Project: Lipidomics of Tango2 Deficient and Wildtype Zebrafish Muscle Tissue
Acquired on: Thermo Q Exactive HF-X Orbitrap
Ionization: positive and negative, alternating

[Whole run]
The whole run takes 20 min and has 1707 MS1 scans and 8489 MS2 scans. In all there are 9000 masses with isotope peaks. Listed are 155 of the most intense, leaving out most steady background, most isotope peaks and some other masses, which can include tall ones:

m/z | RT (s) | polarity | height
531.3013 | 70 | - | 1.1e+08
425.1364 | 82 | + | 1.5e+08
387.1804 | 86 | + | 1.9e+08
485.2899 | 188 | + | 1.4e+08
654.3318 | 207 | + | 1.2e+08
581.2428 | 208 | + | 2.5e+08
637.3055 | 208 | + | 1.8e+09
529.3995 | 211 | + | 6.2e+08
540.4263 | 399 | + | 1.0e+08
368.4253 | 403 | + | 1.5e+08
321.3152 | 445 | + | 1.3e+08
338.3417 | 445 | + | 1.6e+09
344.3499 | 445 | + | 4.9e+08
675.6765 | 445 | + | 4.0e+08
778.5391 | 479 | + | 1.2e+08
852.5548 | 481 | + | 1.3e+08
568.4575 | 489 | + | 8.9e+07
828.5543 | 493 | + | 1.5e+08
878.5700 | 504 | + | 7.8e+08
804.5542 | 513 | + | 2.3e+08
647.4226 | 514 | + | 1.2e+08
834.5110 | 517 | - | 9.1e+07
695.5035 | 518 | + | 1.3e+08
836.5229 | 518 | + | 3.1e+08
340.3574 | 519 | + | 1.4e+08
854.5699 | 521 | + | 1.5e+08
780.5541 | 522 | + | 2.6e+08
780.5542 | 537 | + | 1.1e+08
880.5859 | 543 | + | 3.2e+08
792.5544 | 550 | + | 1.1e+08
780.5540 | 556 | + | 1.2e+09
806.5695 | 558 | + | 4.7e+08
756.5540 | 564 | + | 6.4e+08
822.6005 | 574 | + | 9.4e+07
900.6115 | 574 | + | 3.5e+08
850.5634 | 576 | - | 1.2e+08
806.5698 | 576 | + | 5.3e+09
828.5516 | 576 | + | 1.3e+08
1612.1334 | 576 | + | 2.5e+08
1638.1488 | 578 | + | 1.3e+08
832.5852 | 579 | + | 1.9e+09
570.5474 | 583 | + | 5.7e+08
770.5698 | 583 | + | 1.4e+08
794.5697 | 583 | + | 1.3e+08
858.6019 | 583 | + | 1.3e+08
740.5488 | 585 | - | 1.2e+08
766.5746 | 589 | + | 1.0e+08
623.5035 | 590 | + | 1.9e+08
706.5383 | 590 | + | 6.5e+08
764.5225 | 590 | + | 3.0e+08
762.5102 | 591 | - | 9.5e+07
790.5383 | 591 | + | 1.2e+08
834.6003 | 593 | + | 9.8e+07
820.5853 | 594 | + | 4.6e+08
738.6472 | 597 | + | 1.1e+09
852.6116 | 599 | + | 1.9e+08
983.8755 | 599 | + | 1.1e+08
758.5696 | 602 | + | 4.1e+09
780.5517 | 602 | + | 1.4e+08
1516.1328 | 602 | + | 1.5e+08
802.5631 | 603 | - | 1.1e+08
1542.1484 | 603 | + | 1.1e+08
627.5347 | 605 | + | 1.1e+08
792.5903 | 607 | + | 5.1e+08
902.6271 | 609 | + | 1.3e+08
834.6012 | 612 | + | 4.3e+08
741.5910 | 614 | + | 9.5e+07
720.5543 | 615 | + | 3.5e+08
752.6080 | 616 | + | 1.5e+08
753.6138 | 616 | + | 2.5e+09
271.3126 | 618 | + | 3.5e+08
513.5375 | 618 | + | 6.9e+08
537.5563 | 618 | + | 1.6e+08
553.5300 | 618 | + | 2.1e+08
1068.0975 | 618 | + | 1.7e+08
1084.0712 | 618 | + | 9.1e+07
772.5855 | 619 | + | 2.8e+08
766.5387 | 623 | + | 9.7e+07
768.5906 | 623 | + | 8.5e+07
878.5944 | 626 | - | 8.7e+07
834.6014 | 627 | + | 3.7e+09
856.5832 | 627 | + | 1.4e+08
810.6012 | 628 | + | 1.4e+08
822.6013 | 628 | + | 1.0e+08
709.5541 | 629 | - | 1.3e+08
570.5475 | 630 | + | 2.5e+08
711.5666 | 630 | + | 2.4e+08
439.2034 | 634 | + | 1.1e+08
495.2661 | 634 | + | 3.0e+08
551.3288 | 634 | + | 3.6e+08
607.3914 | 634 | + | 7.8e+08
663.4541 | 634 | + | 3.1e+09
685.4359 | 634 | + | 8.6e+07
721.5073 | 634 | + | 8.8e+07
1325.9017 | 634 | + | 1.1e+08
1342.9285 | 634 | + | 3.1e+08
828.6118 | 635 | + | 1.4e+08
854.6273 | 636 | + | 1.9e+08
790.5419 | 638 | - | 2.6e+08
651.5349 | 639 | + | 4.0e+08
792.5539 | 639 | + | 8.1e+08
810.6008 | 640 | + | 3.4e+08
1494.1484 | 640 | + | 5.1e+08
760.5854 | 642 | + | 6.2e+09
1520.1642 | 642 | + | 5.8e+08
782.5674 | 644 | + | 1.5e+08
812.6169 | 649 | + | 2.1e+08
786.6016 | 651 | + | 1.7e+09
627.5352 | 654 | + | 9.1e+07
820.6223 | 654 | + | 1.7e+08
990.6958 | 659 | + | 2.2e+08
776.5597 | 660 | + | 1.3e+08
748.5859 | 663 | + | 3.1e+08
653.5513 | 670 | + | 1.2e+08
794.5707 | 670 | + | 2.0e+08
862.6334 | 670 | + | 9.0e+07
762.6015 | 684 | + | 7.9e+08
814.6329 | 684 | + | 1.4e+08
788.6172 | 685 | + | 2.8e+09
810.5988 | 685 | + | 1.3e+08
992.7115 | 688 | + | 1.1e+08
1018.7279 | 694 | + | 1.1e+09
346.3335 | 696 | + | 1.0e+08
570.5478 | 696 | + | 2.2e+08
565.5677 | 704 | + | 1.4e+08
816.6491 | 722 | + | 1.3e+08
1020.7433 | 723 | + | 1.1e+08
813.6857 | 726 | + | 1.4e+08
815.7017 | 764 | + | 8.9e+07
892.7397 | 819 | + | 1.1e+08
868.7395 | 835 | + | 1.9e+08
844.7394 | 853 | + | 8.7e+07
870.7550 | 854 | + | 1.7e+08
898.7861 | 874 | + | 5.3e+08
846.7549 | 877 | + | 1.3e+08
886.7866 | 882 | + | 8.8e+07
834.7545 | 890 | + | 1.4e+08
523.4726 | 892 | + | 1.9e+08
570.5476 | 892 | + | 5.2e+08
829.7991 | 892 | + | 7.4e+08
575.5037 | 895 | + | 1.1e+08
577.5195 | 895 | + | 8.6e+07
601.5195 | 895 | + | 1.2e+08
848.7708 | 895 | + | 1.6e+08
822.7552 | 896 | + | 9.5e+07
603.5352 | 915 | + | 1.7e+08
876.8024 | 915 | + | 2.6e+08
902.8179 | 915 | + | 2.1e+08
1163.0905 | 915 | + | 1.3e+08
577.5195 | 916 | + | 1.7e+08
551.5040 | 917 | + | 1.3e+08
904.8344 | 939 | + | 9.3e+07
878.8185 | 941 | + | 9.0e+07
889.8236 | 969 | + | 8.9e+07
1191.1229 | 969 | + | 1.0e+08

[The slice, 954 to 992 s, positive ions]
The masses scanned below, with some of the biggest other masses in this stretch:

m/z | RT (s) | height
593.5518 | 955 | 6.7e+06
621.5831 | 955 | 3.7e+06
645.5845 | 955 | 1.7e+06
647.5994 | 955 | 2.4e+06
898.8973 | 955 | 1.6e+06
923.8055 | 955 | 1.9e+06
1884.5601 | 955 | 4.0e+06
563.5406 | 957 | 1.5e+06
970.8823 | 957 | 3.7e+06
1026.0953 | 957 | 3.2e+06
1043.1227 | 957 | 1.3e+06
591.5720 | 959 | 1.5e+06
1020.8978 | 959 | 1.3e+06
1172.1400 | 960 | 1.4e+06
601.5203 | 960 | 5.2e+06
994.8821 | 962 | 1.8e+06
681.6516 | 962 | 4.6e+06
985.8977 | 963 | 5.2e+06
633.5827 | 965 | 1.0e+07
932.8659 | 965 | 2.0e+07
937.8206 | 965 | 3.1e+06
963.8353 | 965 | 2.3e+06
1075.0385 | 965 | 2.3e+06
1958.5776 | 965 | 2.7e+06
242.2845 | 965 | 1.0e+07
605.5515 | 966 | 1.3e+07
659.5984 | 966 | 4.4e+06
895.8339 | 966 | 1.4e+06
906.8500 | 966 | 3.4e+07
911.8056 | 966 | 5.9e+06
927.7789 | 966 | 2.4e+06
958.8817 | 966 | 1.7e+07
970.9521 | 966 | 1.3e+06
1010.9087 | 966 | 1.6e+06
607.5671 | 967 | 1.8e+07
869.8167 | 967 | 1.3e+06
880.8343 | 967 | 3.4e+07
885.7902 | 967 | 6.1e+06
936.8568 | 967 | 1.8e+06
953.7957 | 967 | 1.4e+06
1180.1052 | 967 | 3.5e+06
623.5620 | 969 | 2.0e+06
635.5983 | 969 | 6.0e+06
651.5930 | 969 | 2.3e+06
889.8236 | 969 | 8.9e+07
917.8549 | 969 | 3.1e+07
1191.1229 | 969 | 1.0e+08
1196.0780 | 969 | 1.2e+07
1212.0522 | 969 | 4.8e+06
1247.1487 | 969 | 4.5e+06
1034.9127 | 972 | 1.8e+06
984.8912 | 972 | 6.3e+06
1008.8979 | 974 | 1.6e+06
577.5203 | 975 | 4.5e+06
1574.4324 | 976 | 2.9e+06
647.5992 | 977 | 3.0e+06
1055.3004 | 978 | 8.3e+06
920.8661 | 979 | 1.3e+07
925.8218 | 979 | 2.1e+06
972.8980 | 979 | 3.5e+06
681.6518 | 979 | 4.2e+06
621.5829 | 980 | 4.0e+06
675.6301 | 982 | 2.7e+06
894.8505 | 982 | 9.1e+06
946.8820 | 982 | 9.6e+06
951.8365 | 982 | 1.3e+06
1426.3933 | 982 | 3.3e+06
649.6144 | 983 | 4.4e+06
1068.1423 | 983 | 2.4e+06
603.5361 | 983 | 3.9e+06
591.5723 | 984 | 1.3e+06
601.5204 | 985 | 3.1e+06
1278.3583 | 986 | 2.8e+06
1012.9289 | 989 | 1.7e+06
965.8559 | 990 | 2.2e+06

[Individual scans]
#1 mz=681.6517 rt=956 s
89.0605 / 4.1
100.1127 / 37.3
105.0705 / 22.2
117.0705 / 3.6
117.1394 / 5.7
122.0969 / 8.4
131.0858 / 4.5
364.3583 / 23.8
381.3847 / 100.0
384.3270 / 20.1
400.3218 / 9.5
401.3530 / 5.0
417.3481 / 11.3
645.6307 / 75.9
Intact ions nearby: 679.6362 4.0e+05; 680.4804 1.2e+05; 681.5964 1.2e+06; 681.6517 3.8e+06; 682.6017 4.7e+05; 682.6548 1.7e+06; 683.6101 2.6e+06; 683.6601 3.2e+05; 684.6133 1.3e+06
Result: C42H85N2O4+; most likely C42H84N2O4 as [M+H]+. No structure assigned. Class: Fatty Acyls.
Annotated peaks:
100.1127 = C6H14N+
105.0705 = C8H9+
117.1394 = C6H17N2+
122.0969 = C8H12N+
131.0858 = C10H11+
364.3583 = C24H46NO+
381.3847 = C24H49N2O+
645.6307 = C42H81N2O2+ (2 H2O lost)

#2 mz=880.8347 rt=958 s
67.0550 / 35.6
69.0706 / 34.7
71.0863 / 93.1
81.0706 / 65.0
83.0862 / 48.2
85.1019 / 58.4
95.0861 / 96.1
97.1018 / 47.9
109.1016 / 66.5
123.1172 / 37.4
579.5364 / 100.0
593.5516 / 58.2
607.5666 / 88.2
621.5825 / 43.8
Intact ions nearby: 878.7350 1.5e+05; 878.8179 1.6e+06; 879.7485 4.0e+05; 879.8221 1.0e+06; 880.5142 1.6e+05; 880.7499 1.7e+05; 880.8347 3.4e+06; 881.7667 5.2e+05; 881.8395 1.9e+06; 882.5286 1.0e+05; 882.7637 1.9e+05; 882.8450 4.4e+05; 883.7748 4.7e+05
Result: The ion is C55H110NO6+. Class: Glycerolipids.
Annotated peaks:
67.0550 = C5H7+
69.0706 = C5H9+
71.0863 = C5H11+
81.0706 = C6H9+
83.0862 = C6H11+
85.1019 = C6H13+
95.0861 = C7H11+
97.1018 = C7H13+
109.1016 = C8H13+
123.1172 = C9H15+
579.5364 = C37H71O4+
593.5516 = C38H73O4+
607.5666 = C39H75O4+
621.5825 = C40H77O4+

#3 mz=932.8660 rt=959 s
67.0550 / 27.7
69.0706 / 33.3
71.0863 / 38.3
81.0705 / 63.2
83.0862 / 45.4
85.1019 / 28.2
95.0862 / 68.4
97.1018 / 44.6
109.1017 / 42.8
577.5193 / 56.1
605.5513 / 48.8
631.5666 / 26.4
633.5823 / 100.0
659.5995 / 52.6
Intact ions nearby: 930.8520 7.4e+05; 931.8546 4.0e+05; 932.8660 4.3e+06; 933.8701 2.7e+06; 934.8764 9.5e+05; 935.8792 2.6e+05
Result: The ion is C59H114NO6+. Class: Glycerolipids.
Annotated peaks:
67.0550 = C5H7+
69.0706 = C5H9+
71.0863 = C5H11+
81.0705 = C6H9+
83.0862 = C6H11+
85.1019 = C6H13+
95.0862 = C7H11+
97.1018 = C7H13+
109.1017 = C8H13+
577.5193 = C37H69O4+
605.5513 = C39H73O4+
631.5666 = C41H75O4+
633.5823 = C41H77O4+
659.5995 = C43H79O4+

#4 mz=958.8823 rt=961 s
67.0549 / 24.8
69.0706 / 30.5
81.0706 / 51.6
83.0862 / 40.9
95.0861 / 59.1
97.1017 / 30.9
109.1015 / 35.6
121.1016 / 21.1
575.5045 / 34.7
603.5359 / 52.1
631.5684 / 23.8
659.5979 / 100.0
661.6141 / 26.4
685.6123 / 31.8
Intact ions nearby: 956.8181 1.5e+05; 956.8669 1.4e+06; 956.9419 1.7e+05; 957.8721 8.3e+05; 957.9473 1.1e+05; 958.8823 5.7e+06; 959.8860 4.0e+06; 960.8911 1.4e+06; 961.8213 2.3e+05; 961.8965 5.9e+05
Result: The ion is C61H116NO6+. Class: Glycerolipids.
Annotated peaks:
67.0549 = C5H7+
69.0706 = C5H9+
81.0706 = C6H9+
83.0862 = C6H11+
95.0861 = C7H11+
97.1017 = C7H13+
109.1015 = C8H13+
121.1016 = C9H13+
575.5045 = C37H67O4+
603.5359 = C39H71O4+
631.5684 = C41H75O4+
659.5979 = C43H79O4+
661.6141 = C43H81O4+

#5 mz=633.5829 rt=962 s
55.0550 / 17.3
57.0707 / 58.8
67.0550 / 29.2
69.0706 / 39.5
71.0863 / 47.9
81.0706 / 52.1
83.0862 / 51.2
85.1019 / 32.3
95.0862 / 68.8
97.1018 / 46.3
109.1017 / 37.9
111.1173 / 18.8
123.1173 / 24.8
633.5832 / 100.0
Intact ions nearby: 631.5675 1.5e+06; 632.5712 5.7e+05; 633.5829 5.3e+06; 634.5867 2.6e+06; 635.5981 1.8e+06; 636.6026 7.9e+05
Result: Comes out with scan 3, whose fragments include this mass, so it may be a piece broken off in the ion source. Going by this scan only: The ion is C41H77O4+. Class: Glycerolipids.
Annotated peaks:
55.0550 = C4H7+
57.0707 = C4H9+
67.0550 = C5H7+
69.0706 = C5H9+
71.0863 = C5H11+
81.0706 = C6H9+
83.0862 = C6H11+
85.1019 = C6H13+
95.0862 = C7H11+
97.1018 = C7H13+
109.1017 = C8H13+
111.1173 = C8H15+
123.1173 = C9H15+
633.5832 = precursor

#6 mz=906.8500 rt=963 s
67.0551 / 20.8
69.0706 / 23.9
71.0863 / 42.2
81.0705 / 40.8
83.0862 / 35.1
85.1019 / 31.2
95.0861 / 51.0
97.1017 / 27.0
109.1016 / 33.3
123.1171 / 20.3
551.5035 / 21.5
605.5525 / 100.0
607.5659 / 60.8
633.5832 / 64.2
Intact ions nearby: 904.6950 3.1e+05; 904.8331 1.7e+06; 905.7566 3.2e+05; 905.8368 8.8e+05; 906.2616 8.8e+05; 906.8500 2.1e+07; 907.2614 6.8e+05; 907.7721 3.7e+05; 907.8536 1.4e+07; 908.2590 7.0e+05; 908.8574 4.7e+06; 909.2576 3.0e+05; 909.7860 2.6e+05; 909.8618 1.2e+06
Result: Lipid: TG 54:1 (C57H108O6, [M+NH4]+). Sum composition; the individual chains are not resolved.
Annotated peaks:
67.0551 = C5H7+
69.0706 = C5H9+
71.0863 = C5H11+
81.0705 = C6H9+
83.0862 = C6H11+
85.1019 = C6H13+
95.0861 = C7H11+
97.1017 = C7H13+
109.1016 = C8H13+
123.1171 = C9H15+
605.5525 = C39H73O4+
633.5832 = C41H77O4+

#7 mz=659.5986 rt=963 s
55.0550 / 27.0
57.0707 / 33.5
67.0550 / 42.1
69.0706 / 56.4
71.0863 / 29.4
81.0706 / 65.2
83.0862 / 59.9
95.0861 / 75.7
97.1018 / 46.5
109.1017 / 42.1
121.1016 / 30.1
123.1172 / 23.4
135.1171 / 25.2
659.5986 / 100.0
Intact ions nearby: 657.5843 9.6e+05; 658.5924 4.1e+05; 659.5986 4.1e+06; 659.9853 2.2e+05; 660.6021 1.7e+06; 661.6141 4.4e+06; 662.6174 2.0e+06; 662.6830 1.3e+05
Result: Comes out with scan 3, whose fragments include this mass, so it may be a piece formed before the scan. Going by this scan only: The ion is C43H79O4+. Class: Glycerolipids.
Annotated peaks:
55.0550 = C4H7+
57.0707 = C4H9+
67.0550 = C5H7+
69.0706 = C5H9+
71.0863 = C5H11+
81.0706 = C6H9+
83.0862 = C6H11+
95.0861 = C7H11+
97.1018 = C7H13+
109.1017 = C8H13+
121.1016 = C9H13+
123.1172 = C9H15+
135.1171 = C10H15+
659.5986 = precursor

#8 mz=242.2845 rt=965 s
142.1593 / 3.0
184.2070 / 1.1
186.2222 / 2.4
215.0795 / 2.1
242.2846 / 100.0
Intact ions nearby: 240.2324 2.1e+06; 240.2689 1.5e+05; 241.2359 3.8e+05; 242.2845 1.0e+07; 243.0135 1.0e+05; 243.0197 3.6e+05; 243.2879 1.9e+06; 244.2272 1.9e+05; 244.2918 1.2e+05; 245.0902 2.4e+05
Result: The ion is C16H36N+. Class: Organonitrogen compounds.
Annotated peaks:
142.1593 = C9H20N+ (C7H16 lost)
184.2070 = C12H26N+ (C4H10 lost)
186.2222 = C12H28N+ (C4H8 lost)
242.2846 = precursor

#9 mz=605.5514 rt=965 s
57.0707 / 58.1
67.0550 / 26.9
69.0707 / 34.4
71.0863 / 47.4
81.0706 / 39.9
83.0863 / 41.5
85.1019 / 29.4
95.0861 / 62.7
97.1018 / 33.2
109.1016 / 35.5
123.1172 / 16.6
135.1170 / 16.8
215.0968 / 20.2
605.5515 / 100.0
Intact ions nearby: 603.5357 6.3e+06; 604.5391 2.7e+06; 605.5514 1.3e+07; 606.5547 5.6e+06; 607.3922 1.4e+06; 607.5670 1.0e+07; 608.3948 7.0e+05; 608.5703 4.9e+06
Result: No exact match. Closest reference: DG 34:1 ([M+H-H2O]+ 577.5190), shifted by +28.0313 (+C2H4). Ion formula C39H73O4+. Likely change: C2H4 more (chain two carbons longer, or two methyls).
Annotated peaks:
57.0707 = C4H9+
67.0550 = C5H7+
69.0707 = C5H9+
71.0863 = C5H11+
81.0706 = C6H9+
83.0863 = C6H11+
85.1019 = C6H13+
95.0861 = C7H11+
97.1018 = C7H13+
109.1016 = C8H13+
123.1172 = C9H15+
135.1170 = C10H15+
605.5515 = precursor

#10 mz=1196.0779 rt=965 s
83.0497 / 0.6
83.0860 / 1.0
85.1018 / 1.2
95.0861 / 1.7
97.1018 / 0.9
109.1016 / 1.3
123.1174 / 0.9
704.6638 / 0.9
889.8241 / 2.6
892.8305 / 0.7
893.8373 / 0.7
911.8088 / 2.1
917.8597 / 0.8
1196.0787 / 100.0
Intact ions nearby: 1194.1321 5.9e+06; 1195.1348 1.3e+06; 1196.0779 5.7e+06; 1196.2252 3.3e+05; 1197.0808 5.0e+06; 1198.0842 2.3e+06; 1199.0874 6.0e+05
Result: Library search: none. No formula scored well. Low-mass fragments fit 123.1174 C9H15+, 109.1016 C8H13+, 97.1018 C7H13+, 95.0861 C7H11+, 85.1018 C6H13+, 83.0860 C6H11+, 83.0497 C5H7O+.

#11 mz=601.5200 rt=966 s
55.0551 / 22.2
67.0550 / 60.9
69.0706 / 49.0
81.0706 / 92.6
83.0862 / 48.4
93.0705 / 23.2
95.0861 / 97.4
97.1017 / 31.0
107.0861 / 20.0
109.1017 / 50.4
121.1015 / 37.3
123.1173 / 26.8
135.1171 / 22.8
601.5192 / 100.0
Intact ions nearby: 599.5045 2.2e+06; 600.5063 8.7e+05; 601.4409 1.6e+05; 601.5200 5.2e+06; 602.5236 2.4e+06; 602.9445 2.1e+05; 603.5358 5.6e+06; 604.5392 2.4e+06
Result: C39H69O4+; most likely C39H70O5 as [M+H-H2O]+. No structure assigned. Class: Glycerolipids.
Annotated peaks:
55.0551 = C4H7+
67.0550 = C5H7+
69.0706 = C5H9+
81.0706 = C6H9+
83.0862 = C6H11+
93.0705 = C7H9+
95.0861 = C7H11+
97.1017 = C7H13+
107.0861 = C8H11+
109.1017 = C8H13+
121.1015 = C9H13+
123.1173 = C9H15+
135.1171 = C10H15+
601.5192 = precursor

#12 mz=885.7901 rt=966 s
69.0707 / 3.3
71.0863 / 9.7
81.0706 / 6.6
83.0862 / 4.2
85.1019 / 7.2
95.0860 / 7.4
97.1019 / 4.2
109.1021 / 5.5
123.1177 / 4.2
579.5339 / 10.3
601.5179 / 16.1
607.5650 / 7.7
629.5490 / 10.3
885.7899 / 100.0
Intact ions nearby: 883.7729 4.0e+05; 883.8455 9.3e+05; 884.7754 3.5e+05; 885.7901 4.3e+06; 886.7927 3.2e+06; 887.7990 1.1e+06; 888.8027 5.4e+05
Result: Best ion formula, uncertain: C55H106NaO6+.
Annotated peaks:
69.0707 = C5H9+
71.0863 = C5H11+
81.0706 = C6H9+
83.0862 = C6H11+
85.1019 = C6H13+
95.0860 = C7H11+
97.1019 = C7H13+
109.1021 = C8H13+
123.1177 = C9H15+
579.5339 = C35H72NaO4+
601.5179 = C37H70NaO4+
607.5650 = C37H76NaO4+
629.5490 = C39H74NaO4+
885.7899 = precursor

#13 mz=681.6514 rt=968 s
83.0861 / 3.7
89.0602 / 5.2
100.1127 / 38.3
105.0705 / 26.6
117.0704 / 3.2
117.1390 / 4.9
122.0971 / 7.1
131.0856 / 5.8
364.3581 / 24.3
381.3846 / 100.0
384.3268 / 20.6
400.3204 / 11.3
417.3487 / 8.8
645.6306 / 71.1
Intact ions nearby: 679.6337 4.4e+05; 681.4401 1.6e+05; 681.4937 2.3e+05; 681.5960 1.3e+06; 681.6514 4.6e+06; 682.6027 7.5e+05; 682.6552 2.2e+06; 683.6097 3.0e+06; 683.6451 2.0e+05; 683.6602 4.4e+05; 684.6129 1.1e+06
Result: C42H85N2O4+; most likely C42H84N2O4 as [M+H]+. No structure assigned. Class: Fatty Acyls.
Annotated peaks:
100.1127 = C6H14N+
105.0705 = C8H9+
117.1390 = C6H17N2+
122.0971 = C8H12N+
131.0856 = C10H11+
364.3581 = C24H46NO+
381.3846 = C24H49N2O+
645.6306 = C42H81N2O2+ (2 H2O lost)

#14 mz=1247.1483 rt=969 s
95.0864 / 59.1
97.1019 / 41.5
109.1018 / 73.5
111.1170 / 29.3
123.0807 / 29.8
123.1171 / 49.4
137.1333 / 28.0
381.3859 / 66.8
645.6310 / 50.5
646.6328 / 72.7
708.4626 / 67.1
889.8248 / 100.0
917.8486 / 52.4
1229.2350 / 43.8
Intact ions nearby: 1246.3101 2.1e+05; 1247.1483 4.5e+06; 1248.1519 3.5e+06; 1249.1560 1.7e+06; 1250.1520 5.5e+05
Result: Best ion formula, uncertain: C78H152NO9+.
Annotated peaks:
95.0864 = C7H11+
97.1019 = C7H13+
109.1018 = C8H13+
111.1170 = C8H15+
123.0807 = C8H11O+
123.1171 = C9H15+
137.1333 = C10H17+
889.8248 = C57H109O6+

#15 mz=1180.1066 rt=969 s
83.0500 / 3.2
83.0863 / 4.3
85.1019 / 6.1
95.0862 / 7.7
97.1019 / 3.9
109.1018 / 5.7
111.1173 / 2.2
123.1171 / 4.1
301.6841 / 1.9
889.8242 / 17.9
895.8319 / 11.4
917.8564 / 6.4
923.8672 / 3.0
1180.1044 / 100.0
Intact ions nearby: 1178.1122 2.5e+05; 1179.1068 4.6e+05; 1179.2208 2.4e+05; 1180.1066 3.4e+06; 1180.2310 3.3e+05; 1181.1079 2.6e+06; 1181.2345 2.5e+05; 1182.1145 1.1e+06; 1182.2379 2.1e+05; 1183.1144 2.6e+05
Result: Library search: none. No formula scored well. Low-mass fragments fit 123.1171 C9H15+, 111.1173 C8H15+, 109.1018 C8H13+, 97.1019 C7H13+, 95.0862 C7H11+, 85.1019 C6H13+, 83.0863 C6H11+, 83.0500 C5H7O+.

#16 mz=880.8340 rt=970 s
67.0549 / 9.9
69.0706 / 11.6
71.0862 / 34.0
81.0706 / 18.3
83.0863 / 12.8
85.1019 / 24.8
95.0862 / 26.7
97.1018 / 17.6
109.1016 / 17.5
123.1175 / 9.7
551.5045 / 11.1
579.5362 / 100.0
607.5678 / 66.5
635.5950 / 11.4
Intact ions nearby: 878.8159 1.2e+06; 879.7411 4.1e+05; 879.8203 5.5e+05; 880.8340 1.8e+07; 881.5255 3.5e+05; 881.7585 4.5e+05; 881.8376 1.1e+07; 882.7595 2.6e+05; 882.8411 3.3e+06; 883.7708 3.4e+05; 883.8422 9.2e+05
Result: triacylglycerol; TG 52:0; C55H106O6; [M+NH4]+. Only the total of carbons and double bonds is known.
Annotated peaks:
67.0549 = C5H7+
69.0706 = C5H9+
71.0862 = C5H11+
81.0706 = C6H9+
83.0863 = C6H11+
85.1019 = C6H13+
95.0862 = C7H11+
97.1018 = C7H13+
109.1016 = C8H13+
123.1175 = C9H15+
551.5045 = C35H67O4+
579.5362 = C37H71O4+
607.5678 = C39H75O4+

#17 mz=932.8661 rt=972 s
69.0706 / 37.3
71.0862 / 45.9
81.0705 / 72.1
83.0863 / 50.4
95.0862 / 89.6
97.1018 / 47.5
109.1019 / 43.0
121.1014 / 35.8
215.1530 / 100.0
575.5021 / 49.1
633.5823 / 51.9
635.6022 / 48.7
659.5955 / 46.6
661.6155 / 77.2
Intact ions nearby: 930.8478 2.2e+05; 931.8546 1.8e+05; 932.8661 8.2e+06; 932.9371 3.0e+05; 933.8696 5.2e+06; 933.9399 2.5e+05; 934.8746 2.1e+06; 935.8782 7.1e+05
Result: The ion is C59H114NO6+. Class: Glycerolipids.
Annotated peaks:
69.0706 = C5H9+
71.0862 = C5H11+
81.0705 = C6H9+
83.0863 = C6H11+
95.0862 = C7H11+
97.1018 = C7H13+
109.1019 = C8H13+
121.1014 = C9H13+
633.5823 = C41H77O4+
635.6022 = C41H79O4+
661.6155 = C43H81O4+

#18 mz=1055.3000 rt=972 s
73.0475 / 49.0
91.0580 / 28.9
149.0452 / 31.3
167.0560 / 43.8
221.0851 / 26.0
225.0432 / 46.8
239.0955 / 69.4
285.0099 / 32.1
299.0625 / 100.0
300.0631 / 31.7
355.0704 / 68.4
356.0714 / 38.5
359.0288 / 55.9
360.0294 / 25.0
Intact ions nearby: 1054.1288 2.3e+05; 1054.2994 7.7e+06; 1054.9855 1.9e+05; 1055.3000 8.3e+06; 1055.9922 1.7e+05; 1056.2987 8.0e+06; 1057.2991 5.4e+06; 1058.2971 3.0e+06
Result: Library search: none. No formula scored well. Low-mass fragments fit 149.0452 C5H9O5+.

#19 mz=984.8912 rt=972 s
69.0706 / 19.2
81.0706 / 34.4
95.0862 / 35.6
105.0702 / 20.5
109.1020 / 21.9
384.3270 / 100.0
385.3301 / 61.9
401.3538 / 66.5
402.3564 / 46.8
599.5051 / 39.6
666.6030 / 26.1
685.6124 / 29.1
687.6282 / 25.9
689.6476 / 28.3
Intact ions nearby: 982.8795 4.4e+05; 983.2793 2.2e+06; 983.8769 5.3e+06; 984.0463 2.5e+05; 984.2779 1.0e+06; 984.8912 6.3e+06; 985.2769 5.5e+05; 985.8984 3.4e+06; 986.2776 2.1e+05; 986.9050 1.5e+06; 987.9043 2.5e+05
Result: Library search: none. No formula scored well. Low-mass fragments fit 109.1020 C8H13+, 105.0702 C8H9+, 95.0862 C7H11+, 81.0706 C6H9+, 69.0706 C5H9+.

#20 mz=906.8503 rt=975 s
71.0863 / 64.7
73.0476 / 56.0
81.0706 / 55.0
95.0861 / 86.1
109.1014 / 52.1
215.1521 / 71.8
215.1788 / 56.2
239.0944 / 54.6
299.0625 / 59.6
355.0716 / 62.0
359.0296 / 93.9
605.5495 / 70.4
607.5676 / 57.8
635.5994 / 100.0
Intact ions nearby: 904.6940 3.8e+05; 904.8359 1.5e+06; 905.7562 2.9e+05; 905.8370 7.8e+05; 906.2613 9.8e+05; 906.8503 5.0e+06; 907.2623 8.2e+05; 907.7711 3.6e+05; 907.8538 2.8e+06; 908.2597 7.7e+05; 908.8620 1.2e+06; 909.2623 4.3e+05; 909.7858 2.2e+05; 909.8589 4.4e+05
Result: The ion is C57H112NO6+. Class: Glycerolipids.
Annotated peaks:
71.0863 = C5H11+
81.0706 = C6H9+
95.0861 = C7H11+
109.1014 = C8H13+
607.5676 = C39H75O4+
635.5994 = C41H79O4+

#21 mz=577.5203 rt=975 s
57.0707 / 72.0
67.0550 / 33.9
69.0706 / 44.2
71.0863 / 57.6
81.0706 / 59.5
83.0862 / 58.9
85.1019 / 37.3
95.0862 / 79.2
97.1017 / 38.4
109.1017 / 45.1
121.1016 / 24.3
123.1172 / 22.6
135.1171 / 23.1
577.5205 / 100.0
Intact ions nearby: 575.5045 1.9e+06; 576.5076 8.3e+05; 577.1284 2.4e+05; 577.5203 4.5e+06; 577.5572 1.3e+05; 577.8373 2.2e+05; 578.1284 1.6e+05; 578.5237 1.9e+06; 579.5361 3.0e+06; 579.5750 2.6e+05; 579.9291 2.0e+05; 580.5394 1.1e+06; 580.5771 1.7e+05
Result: The ion is C37H69O4+. Class: Glycerolipids.
Annotated peaks:
57.0707 = C4H9+
67.0550 = C5H7+
69.0706 = C5H9+
71.0863 = C5H11+
81.0706 = C6H9+
83.0862 = C6H11+
85.1019 = C6H13+
95.0862 = C7H11+
97.1017 = C7H13+
109.1017 = C8H13+
121.1016 = C9H13+
123.1172 = C9H15+
135.1171 = C10H15+
577.5205 = precursor

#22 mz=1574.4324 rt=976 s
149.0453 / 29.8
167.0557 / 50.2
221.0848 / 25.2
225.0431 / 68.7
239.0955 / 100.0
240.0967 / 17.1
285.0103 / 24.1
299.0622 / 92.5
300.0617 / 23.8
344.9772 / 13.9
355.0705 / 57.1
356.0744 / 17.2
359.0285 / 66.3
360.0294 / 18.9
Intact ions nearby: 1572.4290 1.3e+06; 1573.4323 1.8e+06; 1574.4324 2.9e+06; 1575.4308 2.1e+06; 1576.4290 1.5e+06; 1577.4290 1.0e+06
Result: Reads as siloxane background ion.

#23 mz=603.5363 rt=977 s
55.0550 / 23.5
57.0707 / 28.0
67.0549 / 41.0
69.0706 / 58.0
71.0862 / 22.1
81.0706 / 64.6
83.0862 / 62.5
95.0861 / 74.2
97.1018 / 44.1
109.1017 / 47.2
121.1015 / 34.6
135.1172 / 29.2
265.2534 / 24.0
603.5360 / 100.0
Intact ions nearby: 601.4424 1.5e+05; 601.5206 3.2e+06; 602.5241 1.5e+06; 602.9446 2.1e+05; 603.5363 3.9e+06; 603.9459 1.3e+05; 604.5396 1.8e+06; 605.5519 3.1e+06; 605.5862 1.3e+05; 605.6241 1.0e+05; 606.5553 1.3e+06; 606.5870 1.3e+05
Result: The ion is C39H71O4+. Class: Glycerolipids.
Annotated peaks:
55.0550 = C4H7+
57.0707 = C4H9+
67.0549 = C5H7+
69.0706 = C5H9+
71.0862 = C5H11+
81.0706 = C6H9+
83.0862 = C6H11+
95.0861 = C7H11+
97.1018 = C7H13+
109.1017 = C8H13+
121.1015 = C9H13+
135.1172 = C10H15+
265.2534 = C18H33O+
603.5360 = precursor

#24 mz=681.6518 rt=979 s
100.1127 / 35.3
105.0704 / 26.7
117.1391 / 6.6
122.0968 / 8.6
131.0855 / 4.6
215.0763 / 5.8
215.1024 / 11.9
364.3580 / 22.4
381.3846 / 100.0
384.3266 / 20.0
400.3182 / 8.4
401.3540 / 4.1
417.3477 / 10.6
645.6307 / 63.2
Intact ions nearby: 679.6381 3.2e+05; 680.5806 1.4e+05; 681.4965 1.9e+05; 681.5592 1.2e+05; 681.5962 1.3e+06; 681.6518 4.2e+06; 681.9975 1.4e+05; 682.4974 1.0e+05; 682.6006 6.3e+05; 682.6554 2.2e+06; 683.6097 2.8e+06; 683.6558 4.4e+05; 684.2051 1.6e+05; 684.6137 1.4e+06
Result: C42H85N2O4+; most likely C42H84N2O4 as [M+H]+. No structure assigned. Class: Fatty Acyls.
Annotated peaks:
100.1127 = C6H14N+
105.0704 = C8H9+
117.1391 = C6H17N2+
122.0968 = C8H12N+
131.0855 = C10H11+
364.3580 = C24H46NO+
381.3846 = C24H49N2O+
645.6307 = C42H81N2O2+ (2 H2O lost)

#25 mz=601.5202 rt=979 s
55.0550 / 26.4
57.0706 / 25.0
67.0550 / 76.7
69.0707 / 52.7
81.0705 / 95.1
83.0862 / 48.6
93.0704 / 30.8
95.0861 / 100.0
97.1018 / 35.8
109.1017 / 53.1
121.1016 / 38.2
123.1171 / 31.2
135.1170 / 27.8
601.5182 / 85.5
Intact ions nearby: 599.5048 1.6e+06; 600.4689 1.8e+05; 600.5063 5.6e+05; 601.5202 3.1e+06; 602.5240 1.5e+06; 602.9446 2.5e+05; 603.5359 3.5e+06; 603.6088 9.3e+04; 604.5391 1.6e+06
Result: The ion is C39H69O4+. Class: Glycerolipids.
Annotated peaks:
55.0550 = C4H7+
57.0706 = C4H9+
67.0550 = C5H7+
69.0707 = C5H9+
81.0705 = C6H9+
83.0862 = C6H11+
93.0704 = C7H9+
95.0861 = C7H11+
97.1018 = C7H13+
109.1017 = C8H13+
121.1016 = C9H13+
123.1171 = C9H15+
135.1170 = C10H15+
601.5182 = precursor

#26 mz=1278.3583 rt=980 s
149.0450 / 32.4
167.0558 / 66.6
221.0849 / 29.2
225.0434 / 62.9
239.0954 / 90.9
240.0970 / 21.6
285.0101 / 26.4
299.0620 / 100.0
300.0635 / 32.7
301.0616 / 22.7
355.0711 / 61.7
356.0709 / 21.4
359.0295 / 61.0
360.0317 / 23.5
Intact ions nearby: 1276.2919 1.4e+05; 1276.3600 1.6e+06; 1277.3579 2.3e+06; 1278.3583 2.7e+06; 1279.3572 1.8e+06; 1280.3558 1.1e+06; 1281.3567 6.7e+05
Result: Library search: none. No formula scored well.

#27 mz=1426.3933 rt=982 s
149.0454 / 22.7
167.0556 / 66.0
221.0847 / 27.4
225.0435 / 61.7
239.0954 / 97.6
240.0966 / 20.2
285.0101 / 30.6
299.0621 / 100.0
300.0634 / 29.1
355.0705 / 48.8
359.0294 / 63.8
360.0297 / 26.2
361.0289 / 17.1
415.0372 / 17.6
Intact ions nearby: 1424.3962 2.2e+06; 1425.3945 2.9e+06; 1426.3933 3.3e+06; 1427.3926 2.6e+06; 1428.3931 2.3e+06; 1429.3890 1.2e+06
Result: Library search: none. No formula scored well. Low-mass fragments fit 149.0454 C5H9O5+.

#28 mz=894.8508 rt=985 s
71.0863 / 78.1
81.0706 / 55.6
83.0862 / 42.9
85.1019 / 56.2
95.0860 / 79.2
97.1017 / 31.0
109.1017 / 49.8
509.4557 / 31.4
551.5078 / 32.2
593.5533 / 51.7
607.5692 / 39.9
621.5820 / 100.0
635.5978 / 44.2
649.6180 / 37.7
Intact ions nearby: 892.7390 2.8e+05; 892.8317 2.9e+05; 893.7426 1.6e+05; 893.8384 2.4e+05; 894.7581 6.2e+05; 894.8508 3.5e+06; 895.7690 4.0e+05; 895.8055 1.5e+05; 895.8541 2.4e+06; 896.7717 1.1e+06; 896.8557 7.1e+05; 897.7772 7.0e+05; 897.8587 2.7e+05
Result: The ion is C56H112NO6+. Class: Glycerolipids.
Annotated peaks:
71.0863 = C5H11+
81.0706 = C6H9+
83.0862 = C6H11+
85.1019 = C6H13+
95.0860 = C7H11+
97.1017 = C7H13+
109.1017 = C8H13+
551.5078 = C35H67O4+
593.5533 = C38H73O4+
607.5692 = C39H75O4+
621.5820 = C40H77O4+
635.5978 = C41H79O4+
649.6180 = C42H81O4+

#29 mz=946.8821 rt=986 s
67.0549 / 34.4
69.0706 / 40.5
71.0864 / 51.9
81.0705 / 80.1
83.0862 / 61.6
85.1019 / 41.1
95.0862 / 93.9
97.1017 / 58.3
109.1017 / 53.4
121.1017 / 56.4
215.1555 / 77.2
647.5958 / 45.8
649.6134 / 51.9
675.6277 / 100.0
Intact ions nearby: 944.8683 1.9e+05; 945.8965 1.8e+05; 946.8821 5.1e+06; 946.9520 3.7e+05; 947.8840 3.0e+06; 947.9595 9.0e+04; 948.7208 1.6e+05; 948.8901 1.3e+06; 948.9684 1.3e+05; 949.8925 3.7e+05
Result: Level 3: TG 57:2 | C60H112O6 | [M+NH4]+. Sum composition; the individual chains are not resolved.
Annotated peaks:
67.0549 = C5H7+
69.0706 = C5H9+
71.0864 = C5H11+
81.0705 = C6H9+
83.0862 = C6H11+
85.1019 = C6H13+
95.0862 = C7H11+
97.1017 = C7H13+
109.1017 = C8H13+
121.1017 = C9H13+
649.6134 = C42H81O4+

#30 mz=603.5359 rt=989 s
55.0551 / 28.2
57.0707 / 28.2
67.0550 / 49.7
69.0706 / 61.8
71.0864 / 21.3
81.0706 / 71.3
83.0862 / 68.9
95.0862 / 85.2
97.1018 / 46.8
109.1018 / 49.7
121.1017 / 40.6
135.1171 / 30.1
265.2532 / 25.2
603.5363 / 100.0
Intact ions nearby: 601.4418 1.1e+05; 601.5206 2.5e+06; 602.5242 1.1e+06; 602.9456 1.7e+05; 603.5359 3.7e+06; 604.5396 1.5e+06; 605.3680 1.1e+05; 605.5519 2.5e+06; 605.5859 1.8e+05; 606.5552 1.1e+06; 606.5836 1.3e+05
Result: The ion is C39H71O4+. Class: Glycerolipids.
Annotated peaks:
55.0551 = C4H7+
57.0707 = C4H9+
67.0550 = C5H7+
69.0706 = C5H9+
71.0864 = C5H11+
81.0706 = C6H9+
83.0862 = C6H11+
95.0862 = C7H11+
97.1018 = C7H13+
109.1018 = C8H13+
121.1017 = C9H13+
135.1171 = C10H15+
265.2532 = C18H33O+
603.5363 = precursor

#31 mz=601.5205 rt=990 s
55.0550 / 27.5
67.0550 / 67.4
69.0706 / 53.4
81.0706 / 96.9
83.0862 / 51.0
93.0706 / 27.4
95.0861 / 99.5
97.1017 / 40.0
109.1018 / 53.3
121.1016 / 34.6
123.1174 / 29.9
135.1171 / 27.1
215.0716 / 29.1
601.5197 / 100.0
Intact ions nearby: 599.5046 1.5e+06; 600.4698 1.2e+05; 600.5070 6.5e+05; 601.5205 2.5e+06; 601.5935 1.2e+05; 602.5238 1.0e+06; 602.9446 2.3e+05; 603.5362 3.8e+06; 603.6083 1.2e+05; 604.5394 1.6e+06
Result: The ion is C39H69O4+. Class: Glycerolipids.
Annotated peaks:
55.0550 = C4H7+
67.0550 = C5H7+
69.0706 = C5H9+
81.0706 = C6H9+
83.0862 = C6H11+
93.0706 = C7H9+
95.0861 = C7H11+
97.1017 = C7H13+
109.1018 = C8H13+
121.1016 = C9H13+
123.1174 = C9H15+
135.1171 = C10H15+
601.5197 = precursor

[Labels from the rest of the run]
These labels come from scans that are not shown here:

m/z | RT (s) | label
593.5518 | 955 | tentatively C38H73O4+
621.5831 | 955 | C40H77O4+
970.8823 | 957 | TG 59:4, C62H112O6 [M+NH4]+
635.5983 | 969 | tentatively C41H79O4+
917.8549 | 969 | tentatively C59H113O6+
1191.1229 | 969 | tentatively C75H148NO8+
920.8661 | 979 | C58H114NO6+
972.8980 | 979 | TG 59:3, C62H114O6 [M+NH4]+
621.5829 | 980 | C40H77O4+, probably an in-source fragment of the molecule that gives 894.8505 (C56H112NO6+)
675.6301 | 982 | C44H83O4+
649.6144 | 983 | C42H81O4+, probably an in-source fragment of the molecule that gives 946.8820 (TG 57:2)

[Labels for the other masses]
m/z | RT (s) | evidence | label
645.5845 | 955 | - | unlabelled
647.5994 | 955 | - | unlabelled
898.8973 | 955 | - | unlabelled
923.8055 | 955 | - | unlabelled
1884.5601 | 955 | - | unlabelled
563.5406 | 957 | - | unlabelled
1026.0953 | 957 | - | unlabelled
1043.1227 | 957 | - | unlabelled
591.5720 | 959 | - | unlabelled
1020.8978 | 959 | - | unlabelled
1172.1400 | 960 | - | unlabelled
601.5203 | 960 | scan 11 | probably C39H70O5 [M+H-H2O]+
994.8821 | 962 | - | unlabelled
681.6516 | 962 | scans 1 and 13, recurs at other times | probably C42H84N2O4 [M+H]+ (perhaps background, or a peak's tail)
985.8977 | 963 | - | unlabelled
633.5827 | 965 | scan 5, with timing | C41H77O4+, probably an in-source fragment of the molecule that gives 906.8500 (TG 54:1)
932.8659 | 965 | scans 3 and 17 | C59H114NO6+, which with 937.8206, 953.7957 and 659.5984 fits [M+NH4]+ of C59H110O6
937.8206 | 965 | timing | probably [M+Na]+ of the molecule that gives 932.8659 (C59H110O6)
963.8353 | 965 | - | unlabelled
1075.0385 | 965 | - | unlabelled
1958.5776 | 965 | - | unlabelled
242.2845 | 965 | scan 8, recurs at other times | C16H36N+ (perhaps background, or a peak's tail)
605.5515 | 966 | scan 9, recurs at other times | C39H73O4+ (perhaps background, or a peak's tail)
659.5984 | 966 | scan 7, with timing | C43H79O4+, probably an in-source fragment of the molecule that gives 932.8659 (C59H110O6)
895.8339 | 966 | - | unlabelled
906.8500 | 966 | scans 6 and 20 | TG 54:1, C57H108O6 [M+NH4]+
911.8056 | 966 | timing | probably [M+Na]+ of the molecule that gives 906.8500 (TG 54:1)
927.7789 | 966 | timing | probably [M+K]+ of the molecule that gives 906.8500 (TG 54:1)
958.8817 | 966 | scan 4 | C61H116NO6+
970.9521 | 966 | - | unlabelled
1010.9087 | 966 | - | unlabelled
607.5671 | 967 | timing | probably an in-source fragment of the molecule that gives 880.8343 (TG 52:0)
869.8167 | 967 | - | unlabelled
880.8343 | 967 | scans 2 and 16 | TG 52:0, C55H106O6 [M+NH4]+
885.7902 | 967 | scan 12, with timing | probably [M+Na]+ of the molecule that gives 880.8343 (TG 52:0)
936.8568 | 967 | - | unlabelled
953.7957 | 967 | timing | probably [M+K]+ of the molecule that gives 932.8659 (C59H110O6)
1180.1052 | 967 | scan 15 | unlabelled
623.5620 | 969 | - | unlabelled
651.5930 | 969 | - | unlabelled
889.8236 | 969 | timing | probably [M+H]+ of the molecule that gives 906.8500 (TG 54:1)
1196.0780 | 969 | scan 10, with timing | probably [M+Na]+ of the molecule that gives 1191.1229 (tentatively C75H144O8)
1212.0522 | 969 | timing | probably [M+K]+ of the molecule that gives 1191.1229 (tentatively C75H144O8)
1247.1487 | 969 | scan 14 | tentatively C78H152NO9+
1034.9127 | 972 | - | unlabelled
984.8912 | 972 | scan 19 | unlabelled
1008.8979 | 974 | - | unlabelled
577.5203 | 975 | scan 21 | C37H69O4+
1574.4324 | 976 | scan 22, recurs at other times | probably a siloxane background ion (perhaps background, or a peak's tail)
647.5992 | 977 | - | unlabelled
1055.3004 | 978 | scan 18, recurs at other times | unlabelled (perhaps background, or a peak's tail)
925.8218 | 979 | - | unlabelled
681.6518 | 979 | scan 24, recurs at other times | probably C42H84N2O4 [M+H]+ (perhaps background, or a peak's tail)
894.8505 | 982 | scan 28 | C56H112NO6+
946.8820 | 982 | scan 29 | TG 57:2, C60H112O6 [M+NH4]+
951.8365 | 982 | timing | probably [M+Na]+ of the molecule that gives 946.8820 (TG 57:2)
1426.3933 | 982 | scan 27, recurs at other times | unlabelled (perhaps background, or a peak's tail)
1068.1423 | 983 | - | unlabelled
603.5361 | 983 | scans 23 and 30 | C39H71O4+
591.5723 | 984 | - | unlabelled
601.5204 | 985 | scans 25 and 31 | C39H69O4+
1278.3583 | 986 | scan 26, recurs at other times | unlabelled (perhaps background, or a peak's tail)
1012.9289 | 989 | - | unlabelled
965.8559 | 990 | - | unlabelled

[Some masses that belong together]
- At 965 s, 4 masses probably come from one molecule, C59H110O6: 932.8659 [M+NH4]+, 937.8206 [M+Na]+, 953.7957 [M+K]+ and 659.5984 fragment.
- At 966 s, 5 masses probably come from one molecule, TG 54:1 (C57H108O6): 906.8500 [M+NH4]+, 889.8236 [M+H]+, 911.8056 [M+Na]+, 927.7789 [M+K]+ and 633.5827 fragment.
- At 967 s, 3 masses probably come from one molecule, TG 52:0 (C55H106O6): 880.8343 [M+NH4]+, 885.7902 [M+Na]+ and 607.5671 fragment.
- At 969 s, 3 masses probably come from one molecule, C75H144O8: 1191.1229 [M+NH4]+, 1196.0780 [M+Na]+ and 1212.0522 [M+K]+.
- At 982 s, 3 masses probably come from one molecule, TG 57:2 (C60H112O6): 946.8820 [M+NH4]+, 951.8365 [M+Na]+ and 649.6144 fragment.